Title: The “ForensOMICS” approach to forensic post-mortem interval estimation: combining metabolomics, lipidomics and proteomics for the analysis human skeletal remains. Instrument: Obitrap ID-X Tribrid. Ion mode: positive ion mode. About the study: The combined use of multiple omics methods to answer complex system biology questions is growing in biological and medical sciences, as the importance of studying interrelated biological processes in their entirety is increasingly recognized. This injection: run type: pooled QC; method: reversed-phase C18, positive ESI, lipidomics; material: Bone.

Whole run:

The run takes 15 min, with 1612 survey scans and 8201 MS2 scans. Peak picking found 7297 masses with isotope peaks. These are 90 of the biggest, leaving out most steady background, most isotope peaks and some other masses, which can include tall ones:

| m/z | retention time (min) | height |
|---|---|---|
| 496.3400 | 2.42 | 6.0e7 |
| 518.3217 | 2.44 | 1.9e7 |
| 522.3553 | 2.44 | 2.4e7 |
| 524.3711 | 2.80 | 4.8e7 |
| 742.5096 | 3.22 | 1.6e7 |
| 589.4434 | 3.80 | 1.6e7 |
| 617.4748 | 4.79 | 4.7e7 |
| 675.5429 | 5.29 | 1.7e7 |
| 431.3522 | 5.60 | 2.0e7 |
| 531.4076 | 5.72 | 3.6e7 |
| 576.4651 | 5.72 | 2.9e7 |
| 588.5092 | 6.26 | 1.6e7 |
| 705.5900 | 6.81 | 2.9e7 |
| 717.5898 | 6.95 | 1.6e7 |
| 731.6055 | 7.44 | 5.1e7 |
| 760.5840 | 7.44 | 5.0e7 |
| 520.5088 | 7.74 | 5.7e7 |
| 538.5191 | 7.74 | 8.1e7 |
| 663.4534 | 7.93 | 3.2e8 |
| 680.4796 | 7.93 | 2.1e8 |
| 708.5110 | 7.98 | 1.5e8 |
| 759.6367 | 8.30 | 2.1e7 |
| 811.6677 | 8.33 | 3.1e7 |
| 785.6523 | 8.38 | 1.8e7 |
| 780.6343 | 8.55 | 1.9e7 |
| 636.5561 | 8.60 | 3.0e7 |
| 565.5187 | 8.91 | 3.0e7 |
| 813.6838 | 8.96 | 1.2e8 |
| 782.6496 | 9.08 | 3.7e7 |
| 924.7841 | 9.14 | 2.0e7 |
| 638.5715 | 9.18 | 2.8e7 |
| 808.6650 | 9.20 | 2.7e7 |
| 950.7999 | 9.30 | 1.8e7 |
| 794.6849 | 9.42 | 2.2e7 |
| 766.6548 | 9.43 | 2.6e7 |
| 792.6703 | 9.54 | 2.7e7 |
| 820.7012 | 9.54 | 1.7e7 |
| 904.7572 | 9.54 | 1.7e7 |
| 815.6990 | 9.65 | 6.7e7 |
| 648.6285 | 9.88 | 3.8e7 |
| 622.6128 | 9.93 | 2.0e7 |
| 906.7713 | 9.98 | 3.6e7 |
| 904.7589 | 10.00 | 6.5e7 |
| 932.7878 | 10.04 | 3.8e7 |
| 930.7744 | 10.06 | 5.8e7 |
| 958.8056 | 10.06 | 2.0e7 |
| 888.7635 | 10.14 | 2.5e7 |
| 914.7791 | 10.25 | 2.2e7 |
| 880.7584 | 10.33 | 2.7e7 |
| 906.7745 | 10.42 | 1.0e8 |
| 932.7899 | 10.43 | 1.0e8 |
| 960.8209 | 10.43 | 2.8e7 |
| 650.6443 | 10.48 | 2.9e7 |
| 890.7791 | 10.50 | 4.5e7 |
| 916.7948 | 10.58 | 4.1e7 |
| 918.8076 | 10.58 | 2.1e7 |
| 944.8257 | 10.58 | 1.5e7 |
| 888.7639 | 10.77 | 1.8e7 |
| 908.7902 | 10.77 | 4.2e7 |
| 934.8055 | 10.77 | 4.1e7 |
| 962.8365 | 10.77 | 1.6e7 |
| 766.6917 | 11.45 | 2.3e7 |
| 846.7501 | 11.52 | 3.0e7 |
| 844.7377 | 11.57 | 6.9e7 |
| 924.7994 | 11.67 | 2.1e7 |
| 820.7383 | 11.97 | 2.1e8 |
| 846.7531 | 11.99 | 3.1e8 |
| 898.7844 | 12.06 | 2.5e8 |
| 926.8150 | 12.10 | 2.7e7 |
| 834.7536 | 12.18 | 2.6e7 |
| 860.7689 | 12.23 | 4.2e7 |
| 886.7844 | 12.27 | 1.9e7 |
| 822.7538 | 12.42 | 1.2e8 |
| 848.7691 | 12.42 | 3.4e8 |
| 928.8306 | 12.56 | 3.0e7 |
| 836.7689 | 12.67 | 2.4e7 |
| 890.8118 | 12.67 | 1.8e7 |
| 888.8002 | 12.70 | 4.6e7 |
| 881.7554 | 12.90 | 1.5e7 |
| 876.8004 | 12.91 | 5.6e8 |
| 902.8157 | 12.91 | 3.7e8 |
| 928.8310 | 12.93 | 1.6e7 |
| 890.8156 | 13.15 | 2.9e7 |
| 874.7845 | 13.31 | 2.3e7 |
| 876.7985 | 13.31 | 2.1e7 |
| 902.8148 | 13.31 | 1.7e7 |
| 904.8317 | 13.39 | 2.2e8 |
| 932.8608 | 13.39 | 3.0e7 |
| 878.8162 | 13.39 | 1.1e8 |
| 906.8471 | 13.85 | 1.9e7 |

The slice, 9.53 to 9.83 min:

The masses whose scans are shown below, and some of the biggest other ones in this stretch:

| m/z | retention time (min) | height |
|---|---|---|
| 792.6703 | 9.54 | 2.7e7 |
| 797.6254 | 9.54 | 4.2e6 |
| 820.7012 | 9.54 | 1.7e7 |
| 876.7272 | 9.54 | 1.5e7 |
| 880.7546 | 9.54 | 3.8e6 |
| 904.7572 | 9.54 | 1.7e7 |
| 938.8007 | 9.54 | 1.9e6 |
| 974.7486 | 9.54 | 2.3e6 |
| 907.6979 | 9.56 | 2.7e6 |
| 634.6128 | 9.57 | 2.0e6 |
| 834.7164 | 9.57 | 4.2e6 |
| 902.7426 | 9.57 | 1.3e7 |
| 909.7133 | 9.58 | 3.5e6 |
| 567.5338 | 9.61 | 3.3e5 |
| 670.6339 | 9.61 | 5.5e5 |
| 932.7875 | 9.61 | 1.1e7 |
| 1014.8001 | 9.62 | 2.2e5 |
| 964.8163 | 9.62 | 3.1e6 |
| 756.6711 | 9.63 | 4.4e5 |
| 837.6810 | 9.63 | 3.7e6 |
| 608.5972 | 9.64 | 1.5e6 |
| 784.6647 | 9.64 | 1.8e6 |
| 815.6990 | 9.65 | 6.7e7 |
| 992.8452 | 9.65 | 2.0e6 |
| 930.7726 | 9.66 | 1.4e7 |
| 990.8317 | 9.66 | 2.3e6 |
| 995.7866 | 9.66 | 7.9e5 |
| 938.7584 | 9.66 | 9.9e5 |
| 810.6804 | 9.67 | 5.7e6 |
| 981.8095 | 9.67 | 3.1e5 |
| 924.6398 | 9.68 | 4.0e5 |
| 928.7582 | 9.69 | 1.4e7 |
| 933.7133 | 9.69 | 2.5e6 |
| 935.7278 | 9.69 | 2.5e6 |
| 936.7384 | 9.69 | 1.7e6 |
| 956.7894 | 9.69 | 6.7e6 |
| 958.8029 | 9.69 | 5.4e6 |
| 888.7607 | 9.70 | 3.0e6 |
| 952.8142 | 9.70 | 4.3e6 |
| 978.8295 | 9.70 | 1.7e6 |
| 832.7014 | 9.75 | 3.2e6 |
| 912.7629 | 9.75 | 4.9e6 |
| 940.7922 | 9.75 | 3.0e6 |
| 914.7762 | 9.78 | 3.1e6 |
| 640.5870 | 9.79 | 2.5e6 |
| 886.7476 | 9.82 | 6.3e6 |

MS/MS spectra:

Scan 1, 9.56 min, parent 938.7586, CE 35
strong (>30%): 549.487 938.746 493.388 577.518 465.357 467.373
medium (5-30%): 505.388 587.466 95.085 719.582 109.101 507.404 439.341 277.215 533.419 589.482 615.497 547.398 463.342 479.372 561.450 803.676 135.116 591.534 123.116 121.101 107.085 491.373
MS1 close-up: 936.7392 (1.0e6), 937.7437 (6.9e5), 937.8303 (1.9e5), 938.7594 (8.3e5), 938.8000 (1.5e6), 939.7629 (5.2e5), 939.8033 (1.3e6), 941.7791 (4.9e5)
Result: By mass alone: 135.116 C10H15+, 123.116 C9H15+, 121.101 C9H13+, 109.101 C8H13+, 107.085 C8H11+, 95.085 C7H11+. The spectrum may be mixed.

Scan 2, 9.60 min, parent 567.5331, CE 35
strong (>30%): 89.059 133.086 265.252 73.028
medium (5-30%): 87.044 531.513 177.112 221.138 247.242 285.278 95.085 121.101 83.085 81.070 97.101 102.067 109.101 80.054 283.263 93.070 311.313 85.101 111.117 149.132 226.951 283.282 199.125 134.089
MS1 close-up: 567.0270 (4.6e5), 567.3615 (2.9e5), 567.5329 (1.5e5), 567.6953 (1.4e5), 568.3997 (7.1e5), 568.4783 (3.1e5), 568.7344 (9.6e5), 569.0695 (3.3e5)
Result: The ion is C36H71O4+.
Peak formulas, by exact mass:
m/z 73.028 C3H5O2+
m/z 81.070 C6H9+
m/z 83.085 C6H11+
m/z 85.101 C6H13+
m/z 87.044 C4H7O2+
m/z 93.070 C7H9+
m/z 95.085 C7H11+
m/z 97.101 C7H13+
m/z 109.101 C8H13+
m/z 111.117 C8H15+
m/z 121.101 C9H13+
m/z 149.132 C11H17+
m/z 247.242 C18H31+
m/z 265.252 C18H33O+
m/z 283.263 C18H35O2+
m/z 285.278 C18H37O2+
m/z 531.513 C36H67O2+ (loss of 2 H2O)

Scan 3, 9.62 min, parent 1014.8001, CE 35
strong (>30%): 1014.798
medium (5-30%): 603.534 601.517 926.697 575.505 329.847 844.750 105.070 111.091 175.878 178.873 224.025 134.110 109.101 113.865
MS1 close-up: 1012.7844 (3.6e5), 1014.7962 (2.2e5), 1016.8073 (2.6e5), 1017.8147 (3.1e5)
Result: By mass alone: 111.091 C6H11N2+, 109.101 C8H13+, 105.070 C8H9+.

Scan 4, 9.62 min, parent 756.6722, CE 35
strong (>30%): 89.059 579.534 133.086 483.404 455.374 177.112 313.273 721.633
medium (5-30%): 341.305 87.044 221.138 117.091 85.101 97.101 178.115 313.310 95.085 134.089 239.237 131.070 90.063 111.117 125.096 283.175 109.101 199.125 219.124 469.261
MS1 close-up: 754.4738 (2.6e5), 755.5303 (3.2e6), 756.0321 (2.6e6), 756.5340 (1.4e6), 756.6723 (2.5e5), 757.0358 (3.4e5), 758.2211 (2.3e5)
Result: Tentative composition C45H90NO7+. The spectrum may be mixed.
Peak formulas, by exact mass:
m/z 85.101 C6H13+
m/z 87.044 C4H7O2+
m/z 95.085 C7H11+
m/z 97.101 C7H13+
m/z 109.101 C8H13+
m/z 111.117 C8H15+
m/z 117.091 C6H13O2+
m/z 125.096 C8H13O+
m/z 131.070 C6H11O3+
m/z 239.237 C16H31O+
m/z 283.175 C12H27O7+
m/z 313.273 C19H37O3+
m/z 313.310 C20H41O2+
m/z 341.305 C21H41O3+
m/z 455.374 C27H51O5+
m/z 483.404 C29H55O5+
m/z 579.534 C37H71O4+
m/z 721.633 C45H85O6+ (loss of H2O + NH3)

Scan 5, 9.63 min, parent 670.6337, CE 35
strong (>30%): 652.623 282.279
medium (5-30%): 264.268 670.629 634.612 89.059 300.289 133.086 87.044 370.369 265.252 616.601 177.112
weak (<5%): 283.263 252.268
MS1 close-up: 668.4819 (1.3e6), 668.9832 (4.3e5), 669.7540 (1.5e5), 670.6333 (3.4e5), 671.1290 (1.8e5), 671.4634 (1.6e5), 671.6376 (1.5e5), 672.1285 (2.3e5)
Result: Ion C41H84NO5+, likely [M+H]+ of C41H83NO5; structure open.
Peak formulas, by exact mass:
m/z 87.044 C4H7O2+
m/z 252.268 C17H34N+
m/z 264.268 C18H34N+
m/z 265.252 C18H33O+
m/z 282.279 C18H36NO+
m/z 283.263 C18H35O2+
m/z 300.289 C18H38NO2+
m/z 616.601 C41H78NO2+ (loss of 3 H2O)
m/z 634.612 C41H80NO3+ (loss of 2 H2O)
m/z 652.623 C41H82NO4+ (loss of H2O)
m/z 670.629 C41H84NO5+ precursor

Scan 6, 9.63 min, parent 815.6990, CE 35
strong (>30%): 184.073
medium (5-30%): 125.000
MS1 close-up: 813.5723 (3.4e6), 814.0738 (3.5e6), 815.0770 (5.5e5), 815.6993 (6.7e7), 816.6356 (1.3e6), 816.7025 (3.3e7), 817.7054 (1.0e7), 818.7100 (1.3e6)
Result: Ion C47H96N2O6P+, likely [M+H]+ of C47H95N2O6P; structure open. Likely class: Sphingolipids.
Peak formulas, by exact mass:
m/z 125.000 C2H6O4P+
m/z 184.073 C5H15NO4P+

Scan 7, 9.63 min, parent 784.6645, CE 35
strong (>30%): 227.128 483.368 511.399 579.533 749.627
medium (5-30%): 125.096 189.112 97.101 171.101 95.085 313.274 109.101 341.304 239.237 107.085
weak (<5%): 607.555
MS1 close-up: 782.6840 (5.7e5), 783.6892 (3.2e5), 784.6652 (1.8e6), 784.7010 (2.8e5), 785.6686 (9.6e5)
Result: Tentative composition C46H90NO8+.
Peak formulas, by exact mass:
m/z 95.085 C7H11+
m/z 97.101 C7H13+
m/z 107.085 C8H11+
m/z 109.101 C8H13+
m/z 125.096 C8H13O+
m/z 171.101 C9H15O3+
m/z 189.112 C9H17O4+
m/z 227.128 C12H19O4+
m/z 239.237 C16H31O+
m/z 313.274 C19H37O3+
m/z 341.304 C21H41O3+
m/z 483.368 C28H51O6+
m/z 511.399 C30H55O6+
m/z 579.533 C37H71O4+
m/z 749.627 C46H85O7+ (loss of H2O + NH3)

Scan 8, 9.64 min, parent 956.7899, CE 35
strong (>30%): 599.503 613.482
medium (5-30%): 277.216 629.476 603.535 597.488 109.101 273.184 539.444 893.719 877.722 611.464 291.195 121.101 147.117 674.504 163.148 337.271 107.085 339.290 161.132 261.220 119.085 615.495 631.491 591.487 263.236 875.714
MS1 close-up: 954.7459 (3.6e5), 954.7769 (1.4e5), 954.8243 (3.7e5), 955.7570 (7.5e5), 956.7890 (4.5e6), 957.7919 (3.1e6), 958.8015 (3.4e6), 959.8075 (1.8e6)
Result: Ion C59H106NO8+, likely [M+NH4]+ of C59H102O8; structure open.
Peak formulas, by exact mass:
m/z 107.085 C8H11+
m/z 109.101 C8H13+
m/z 119.085 C9H11+
m/z 121.101 C9H13+
m/z 147.117 C11H15+
m/z 161.132 C12H17+
m/z 163.148 C12H19+
m/z 261.220 C18H29O+
m/z 263.236 C18H31O+
m/z 273.184 C18H25O2+
m/z 277.216 C18H29O2+
m/z 291.195 C18H27O3+
m/z 339.290 C21H39O3+
m/z 539.444 C36H59O3+
m/z 597.488 C39H65O4+
m/z 599.503 C39H67O4+
m/z 603.535 C39H71O4+
m/z 611.464 C39H63O5+
m/z 613.482 C39H65O5+
m/z 615.495 C39H67O5+
m/z 629.476 C39H65O6+
m/z 631.491 C39H67O6+
m/z 875.714 C57H95O6+
m/z 893.719 C57H97O7+

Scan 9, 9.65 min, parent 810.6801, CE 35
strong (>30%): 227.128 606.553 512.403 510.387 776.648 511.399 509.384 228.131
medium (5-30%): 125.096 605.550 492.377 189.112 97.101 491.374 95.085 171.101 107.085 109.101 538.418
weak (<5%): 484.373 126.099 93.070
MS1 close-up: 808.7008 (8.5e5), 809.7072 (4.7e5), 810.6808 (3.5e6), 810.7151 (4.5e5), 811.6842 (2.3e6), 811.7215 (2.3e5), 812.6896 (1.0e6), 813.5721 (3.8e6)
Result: Ion C48H92NO8+, likely [M+NH4]+ of C48H88O8; structure open. Likely class: Glycerolipids.
Peak formulas, by exact mass:
m/z 93.070 C7H9+
m/z 95.085 C7H11+
m/z 97.101 C7H13+
m/z 107.085 C8H11+
m/z 109.101 C8H13+
m/z 125.096 C8H13O+
m/z 171.101 C9H15O3+
m/z 189.112 C9H17O4+
m/z 227.128 C12H19O4+
m/z 509.384 C30H53O6+
m/z 511.399 C30H55O6+
m/z 605.550 C39H73O4+
m/z 776.648 C48H88O7+•

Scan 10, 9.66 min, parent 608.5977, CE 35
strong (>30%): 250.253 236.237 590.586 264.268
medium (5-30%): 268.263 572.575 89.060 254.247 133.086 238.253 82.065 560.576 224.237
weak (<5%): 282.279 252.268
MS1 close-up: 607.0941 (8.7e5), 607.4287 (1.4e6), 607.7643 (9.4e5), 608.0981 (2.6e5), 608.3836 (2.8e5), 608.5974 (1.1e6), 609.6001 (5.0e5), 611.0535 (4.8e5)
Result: ceramide; Cer 39:1;O2; C39H77NO3; [M+H]+.
Peak formulas, by exact mass:
m/z 82.065 C5H8N+
m/z 224.237 C15H30N+
m/z 236.237 C16H30N+
m/z 238.253 C16H32N+
m/z 250.253 C17H32N+
m/z 252.268 C17H34N+
m/z 254.247 C16H32NO+
m/z 264.268 C18H34N+
m/z 268.263 C17H34NO+
m/z 282.279 C18H36NO+
m/z 560.576 C38H74NO+ (loss of CH4O2)
m/z 572.575 C39H74NO+ (loss of 2 H2O)
m/z 590.586 C39H76NO2+ (loss of H2O)

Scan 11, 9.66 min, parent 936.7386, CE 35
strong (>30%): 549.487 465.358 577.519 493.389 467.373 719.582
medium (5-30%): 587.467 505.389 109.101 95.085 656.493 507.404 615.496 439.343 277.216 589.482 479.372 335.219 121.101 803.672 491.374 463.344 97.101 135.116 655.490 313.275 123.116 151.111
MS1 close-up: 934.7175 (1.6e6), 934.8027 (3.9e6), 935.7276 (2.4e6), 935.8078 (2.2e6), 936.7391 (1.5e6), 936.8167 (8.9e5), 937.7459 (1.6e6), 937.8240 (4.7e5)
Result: By mass alone: 151.111 C10H15O+, 135.116 C10H15+, 123.116 C9H15+, 121.101 C9H13+, 109.101 C8H13+, 97.101 C7H13+, 95.085 C7H11+.

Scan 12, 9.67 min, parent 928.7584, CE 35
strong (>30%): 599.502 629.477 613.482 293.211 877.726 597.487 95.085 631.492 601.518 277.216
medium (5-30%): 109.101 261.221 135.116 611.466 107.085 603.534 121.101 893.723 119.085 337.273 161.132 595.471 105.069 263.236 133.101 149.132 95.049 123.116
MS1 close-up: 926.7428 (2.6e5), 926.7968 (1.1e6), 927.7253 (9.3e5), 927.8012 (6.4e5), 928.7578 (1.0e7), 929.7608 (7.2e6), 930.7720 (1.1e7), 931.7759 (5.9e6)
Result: Ion C57H102NO8+, likely [M+NH4]+ of C57H98O8; structure open. Likely class: Glycerolipids.
Peak formulas, by exact mass:
m/z 95.049 C6H7O+
m/z 95.085 C7H11+
m/z 105.069 C8H9+
m/z 107.085 C8H11+
m/z 109.101 C8H13+
m/z 119.085 C9H11+
m/z 121.101 C9H13+
m/z 123.116 C9H15+
m/z 135.116 C10H15+
m/z 149.132 C11H17+
m/z 161.132 C12H17+
m/z 261.221 C18H29O+
m/z 263.236 C18H31O+
m/z 277.216 C18H29O2+
m/z 293.211 C18H29O3+
m/z 337.273 C21H37O3+
m/z 595.471 C39H63O4+
m/z 597.487 C39H65O4+
m/z 599.502 C39H67O4+
m/z 601.518 C39H69O4+
m/z 603.534 C39H71O4+
m/z 611.466 C39H63O5+
m/z 613.482 C39H65O5+
m/z 629.477 C39H65O6+
m/z 631.492 C39H67O6+
m/z 893.723 C57H97O7+ (loss of H2O + NH3)

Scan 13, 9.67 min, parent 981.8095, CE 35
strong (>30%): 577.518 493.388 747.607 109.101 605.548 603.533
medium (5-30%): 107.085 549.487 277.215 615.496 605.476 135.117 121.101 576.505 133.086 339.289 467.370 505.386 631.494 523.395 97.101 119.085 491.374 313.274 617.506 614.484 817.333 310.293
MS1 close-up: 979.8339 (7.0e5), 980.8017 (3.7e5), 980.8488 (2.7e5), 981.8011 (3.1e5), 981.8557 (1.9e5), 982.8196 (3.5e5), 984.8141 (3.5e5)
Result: By mass alone: 135.117 C10H15+, 121.101 C9H13+, 119.085 C9H11+, 109.101 C8H13+, 107.085 C8H11+, 97.101 C7H13+.

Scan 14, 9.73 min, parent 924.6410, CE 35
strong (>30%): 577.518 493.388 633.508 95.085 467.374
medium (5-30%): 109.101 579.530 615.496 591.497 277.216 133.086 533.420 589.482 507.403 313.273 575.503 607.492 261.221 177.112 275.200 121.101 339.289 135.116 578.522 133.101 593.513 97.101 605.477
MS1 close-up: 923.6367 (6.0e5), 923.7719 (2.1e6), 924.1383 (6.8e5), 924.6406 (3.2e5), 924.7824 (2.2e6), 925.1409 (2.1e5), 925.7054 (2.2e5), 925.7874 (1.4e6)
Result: By mass alone: 135.116 C10H15+, 121.101 C9H13+, 109.101 C8H13+, 97.101 C7H13+, 95.085 C7H11+. The spectrum may be mixed.

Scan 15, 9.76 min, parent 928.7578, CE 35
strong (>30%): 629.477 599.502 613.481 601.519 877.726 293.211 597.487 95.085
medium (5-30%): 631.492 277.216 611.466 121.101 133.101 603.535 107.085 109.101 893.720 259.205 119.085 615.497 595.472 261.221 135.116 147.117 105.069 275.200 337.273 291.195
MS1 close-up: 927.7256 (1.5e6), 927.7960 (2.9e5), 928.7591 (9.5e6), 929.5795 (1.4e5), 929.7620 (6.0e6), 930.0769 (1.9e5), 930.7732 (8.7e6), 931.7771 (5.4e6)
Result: Ion C57H102NO8+, likely [M+NH4]+ of C57H98O8; structure open. Likely class: Glycerolipids.
Peak formulas, by exact mass:
m/z 95.085 C7H11+
m/z 105.069 C8H9+
m/z 107.085 C8H11+
m/z 109.101 C8H13+
m/z 119.085 C9H11+
m/z 121.101 C9H13+
m/z 135.116 C10H15+
m/z 147.117 C11H15+
m/z 259.205 C18H27O+
m/z 261.221 C18H29O+
m/z 275.200 C18H27O2+
m/z 277.216 C18H29O2+
m/z 291.195 C18H27O3+
m/z 293.211 C18H29O3+
m/z 337.273 C21H37O3+
m/z 595.472 C39H63O4+
m/z 597.487 C39H65O4+
m/z 599.502 C39H67O4+
m/z 601.519 C39H69O4+
m/z 603.535 C39H71O4+
m/z 611.466 C39H63O5+
m/z 613.481 C39H65O5+
m/z 615.497 C39H67O5+
m/z 629.477 C39H65O6+
m/z 631.492 C39H67O6+
m/z 893.720 C57H97O7+ (loss of H2O + NH3)

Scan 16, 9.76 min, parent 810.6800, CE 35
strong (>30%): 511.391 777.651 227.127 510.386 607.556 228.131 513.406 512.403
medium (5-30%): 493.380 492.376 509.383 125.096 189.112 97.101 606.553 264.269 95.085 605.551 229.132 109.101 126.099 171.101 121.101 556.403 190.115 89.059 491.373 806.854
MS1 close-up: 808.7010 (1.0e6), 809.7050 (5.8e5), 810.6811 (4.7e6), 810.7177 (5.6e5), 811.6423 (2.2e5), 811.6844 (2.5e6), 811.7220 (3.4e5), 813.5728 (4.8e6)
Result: Tentative composition C48H92NO8+.

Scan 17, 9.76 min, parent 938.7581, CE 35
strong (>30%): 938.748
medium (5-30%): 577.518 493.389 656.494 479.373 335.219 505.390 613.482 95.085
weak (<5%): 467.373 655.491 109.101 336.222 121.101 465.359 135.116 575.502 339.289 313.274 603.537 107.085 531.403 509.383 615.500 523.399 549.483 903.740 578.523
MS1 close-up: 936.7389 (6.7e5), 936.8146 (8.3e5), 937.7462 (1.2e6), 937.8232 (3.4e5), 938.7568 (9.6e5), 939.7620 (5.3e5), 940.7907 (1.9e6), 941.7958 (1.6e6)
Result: By mass alone: 135.116 C10H15+, 121.101 C9H13+, 109.101 C8H13+, 107.085 C8H11+, 95.085 C7H11+.

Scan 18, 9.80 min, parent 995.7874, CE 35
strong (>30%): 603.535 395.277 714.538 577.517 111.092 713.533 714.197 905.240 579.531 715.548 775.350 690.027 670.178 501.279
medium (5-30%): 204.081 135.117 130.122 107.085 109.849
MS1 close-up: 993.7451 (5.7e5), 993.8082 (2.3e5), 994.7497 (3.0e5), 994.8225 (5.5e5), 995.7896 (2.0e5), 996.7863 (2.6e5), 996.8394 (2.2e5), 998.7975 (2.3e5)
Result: Tentative composition C60H108NaO9+. This ion alone may not settle the call.
Peak formulas, by exact mass:
m/z 107.085 C8H11+
m/z 135.117 C10H15+
m/z 579.531 C35H72NaO4+
m/z 603.535 C39H71O4+

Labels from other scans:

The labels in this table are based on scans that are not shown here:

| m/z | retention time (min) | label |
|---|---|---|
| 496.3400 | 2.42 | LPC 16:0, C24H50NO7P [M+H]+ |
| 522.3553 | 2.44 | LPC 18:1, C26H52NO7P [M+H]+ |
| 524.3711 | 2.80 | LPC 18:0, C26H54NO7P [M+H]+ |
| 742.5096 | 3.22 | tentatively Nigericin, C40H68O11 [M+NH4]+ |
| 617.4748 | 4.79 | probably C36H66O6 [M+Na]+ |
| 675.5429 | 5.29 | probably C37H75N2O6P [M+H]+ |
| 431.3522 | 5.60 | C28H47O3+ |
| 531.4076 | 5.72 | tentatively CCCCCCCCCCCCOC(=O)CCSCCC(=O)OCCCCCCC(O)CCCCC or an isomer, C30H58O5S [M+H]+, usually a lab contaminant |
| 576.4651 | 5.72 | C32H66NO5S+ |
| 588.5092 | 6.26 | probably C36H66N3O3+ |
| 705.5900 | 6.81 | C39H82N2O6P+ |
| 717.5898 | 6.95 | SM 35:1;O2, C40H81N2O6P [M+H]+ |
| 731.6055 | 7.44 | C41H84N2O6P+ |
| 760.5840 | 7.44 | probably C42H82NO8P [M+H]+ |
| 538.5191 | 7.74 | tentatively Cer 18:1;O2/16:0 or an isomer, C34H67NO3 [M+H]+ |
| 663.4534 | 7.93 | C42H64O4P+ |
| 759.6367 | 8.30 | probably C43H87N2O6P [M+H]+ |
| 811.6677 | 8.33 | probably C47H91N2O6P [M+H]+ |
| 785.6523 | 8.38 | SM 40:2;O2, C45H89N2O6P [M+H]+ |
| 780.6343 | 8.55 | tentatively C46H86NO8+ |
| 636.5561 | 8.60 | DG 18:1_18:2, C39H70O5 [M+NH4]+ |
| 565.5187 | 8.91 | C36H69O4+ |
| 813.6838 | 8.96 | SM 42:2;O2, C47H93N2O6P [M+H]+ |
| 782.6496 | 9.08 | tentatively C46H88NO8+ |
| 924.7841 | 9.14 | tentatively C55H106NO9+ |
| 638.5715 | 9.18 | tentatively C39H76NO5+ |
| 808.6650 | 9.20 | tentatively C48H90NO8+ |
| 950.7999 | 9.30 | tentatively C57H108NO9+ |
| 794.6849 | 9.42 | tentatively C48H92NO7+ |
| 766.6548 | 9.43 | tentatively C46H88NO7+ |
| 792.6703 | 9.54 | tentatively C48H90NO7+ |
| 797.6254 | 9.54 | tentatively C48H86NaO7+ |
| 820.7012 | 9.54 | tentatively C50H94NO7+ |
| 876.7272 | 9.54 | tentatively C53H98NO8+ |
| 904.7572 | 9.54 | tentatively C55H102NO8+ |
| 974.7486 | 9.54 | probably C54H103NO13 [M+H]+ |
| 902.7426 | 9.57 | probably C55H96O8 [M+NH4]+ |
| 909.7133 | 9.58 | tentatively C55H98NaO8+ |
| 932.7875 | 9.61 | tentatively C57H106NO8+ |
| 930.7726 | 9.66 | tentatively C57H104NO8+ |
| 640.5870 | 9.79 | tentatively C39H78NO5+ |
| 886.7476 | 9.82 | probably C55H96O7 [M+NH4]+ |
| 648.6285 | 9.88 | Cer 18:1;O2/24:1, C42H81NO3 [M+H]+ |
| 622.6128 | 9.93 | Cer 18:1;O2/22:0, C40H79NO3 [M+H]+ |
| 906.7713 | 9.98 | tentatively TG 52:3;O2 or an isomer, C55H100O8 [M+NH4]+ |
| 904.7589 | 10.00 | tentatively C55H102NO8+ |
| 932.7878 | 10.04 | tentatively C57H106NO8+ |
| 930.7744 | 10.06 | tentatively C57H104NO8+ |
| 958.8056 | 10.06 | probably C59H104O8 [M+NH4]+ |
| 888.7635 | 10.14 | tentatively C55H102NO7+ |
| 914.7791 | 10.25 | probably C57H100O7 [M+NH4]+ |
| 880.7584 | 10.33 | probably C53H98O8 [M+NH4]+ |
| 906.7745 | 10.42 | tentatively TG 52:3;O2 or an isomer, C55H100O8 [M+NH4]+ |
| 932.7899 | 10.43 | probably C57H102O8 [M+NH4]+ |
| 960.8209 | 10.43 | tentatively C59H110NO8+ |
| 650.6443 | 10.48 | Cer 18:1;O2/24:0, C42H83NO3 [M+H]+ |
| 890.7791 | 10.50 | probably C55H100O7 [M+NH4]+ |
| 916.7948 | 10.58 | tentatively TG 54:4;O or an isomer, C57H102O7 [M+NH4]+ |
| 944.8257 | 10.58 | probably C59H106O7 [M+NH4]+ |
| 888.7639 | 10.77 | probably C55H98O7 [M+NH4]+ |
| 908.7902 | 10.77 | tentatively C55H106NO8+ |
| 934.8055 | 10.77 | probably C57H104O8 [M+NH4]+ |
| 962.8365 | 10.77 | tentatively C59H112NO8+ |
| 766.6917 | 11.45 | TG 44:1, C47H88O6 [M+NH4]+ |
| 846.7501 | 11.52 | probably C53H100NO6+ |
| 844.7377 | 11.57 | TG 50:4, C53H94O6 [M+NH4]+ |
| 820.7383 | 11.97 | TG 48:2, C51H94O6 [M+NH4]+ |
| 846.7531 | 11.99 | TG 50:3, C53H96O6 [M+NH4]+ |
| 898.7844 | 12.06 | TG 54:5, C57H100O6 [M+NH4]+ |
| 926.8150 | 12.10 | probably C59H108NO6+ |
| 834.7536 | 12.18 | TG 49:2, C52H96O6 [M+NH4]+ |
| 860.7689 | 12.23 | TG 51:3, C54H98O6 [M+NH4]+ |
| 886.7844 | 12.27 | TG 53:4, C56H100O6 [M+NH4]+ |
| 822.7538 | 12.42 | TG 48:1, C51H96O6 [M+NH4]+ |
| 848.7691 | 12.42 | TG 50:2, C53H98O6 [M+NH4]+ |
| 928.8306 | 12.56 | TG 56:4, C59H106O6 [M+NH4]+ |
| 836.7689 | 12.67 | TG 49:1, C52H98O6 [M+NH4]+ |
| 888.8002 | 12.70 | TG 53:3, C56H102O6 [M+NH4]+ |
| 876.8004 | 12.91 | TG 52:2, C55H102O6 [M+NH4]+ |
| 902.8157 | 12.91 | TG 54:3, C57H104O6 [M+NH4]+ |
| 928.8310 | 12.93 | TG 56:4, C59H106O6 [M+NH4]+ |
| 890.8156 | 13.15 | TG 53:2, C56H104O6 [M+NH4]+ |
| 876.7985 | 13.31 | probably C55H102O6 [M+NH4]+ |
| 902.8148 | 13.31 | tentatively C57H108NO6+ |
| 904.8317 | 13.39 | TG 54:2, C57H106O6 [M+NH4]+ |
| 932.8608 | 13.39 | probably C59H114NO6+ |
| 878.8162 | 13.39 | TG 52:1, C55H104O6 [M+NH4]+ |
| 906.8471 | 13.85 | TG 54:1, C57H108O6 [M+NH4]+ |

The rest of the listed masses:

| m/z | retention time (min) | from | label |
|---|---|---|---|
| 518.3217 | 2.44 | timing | probably [M+Na]+ of the molecule that gives 496.3400 (LPC 16:0) |
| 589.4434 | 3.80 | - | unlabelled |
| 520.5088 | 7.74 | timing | probably [M+H-H2O]+ of the molecule that gives 538.5191 (tentatively Cer 18:1;O2/16:0 or an isomer) |
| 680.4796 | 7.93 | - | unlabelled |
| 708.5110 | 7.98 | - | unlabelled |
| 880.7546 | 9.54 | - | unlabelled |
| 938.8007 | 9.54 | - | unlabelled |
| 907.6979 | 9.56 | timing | probably [M+Na]+ of the molecule that gives 902.7426 (C55H96O8) |
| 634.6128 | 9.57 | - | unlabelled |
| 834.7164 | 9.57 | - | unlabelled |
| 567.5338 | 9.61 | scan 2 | C36H71O4+ |
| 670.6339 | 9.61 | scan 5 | probably C41H83NO5 [M+H]+ |
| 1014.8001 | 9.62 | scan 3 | unlabelled |
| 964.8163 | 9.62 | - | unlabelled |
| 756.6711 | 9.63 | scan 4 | tentatively C45H90NO7+ (the spectrum may be mixed) |
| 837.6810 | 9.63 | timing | probably [M+Na]+ of the molecule that gives 815.6990 (C47H95N2O6P) |
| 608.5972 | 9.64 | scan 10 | Cer 39:1;O2, C39H77NO3 [M+H]+ |
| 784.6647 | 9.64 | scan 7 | tentatively C46H90NO8+ |
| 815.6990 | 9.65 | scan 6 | probably C47H95N2O6P [M+H]+ |
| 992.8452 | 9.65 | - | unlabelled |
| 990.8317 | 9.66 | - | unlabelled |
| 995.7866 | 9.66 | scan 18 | tentatively C60H108NaO9+ |
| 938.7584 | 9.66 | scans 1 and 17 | unlabelled |
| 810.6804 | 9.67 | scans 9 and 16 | probably C48H88O8 [M+NH4]+ |
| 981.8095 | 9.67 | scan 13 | unlabelled |
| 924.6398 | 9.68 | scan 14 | unlabelled |
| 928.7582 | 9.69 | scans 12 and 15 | probably C57H98O8 [M+NH4]+ |
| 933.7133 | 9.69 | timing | probably [M+Na]+ of the molecule that gives 928.7582 (C57H98O8) |
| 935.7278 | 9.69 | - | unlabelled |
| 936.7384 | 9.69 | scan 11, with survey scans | probably an isotope peak of 935.7278 |
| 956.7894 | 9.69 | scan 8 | probably C59H102O8 [M+NH4]+ |
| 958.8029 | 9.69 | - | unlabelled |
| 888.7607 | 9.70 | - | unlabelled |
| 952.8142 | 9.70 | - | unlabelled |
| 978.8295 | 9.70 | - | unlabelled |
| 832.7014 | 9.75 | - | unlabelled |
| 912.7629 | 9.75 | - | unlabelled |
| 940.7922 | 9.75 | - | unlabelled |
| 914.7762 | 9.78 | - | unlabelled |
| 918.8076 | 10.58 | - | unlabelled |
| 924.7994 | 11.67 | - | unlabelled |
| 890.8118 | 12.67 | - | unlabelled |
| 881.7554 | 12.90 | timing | probably [M+Na]+ of the molecule that gives 876.8004 (TG 52:2) |
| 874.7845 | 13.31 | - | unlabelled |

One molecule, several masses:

- At 2.42 min, 2 masses probably come from one molecule, LPC 16:0 (C24H50NO7P): 496.3400 [M+H]+ and 518.3217 [M+Na]+.
- At 7.74 min, 2 masses probably come from one molecule, tentatively Cer 18:1;O2/16:0 or an isomer (C34H67NO3): 538.5191 [M+H]+ and 520.5088 [M+H-H2O]+.
- At 9.57 min, 2 masses probably come from one molecule, C55H96O8: 902.7426 [M+NH4]+ and 907.6979 [M+Na]+.
- At 9.65 min, 2 masses probably come from one molecule, C47H95N2O6P: 815.6990 [M+H]+ and 837.6810 [M+Na]+.
- At 9.69 min, 2 masses probably come from one molecule, C57H98O8: 928.7582 [M+NH4]+ and 933.7133 [M+Na]+.
- At 12.91 min, 2 masses probably come from one molecule, TG 52:2 (C55H102O6): 876.8004 [M+NH4]+ and 881.7554 [M+Na]+.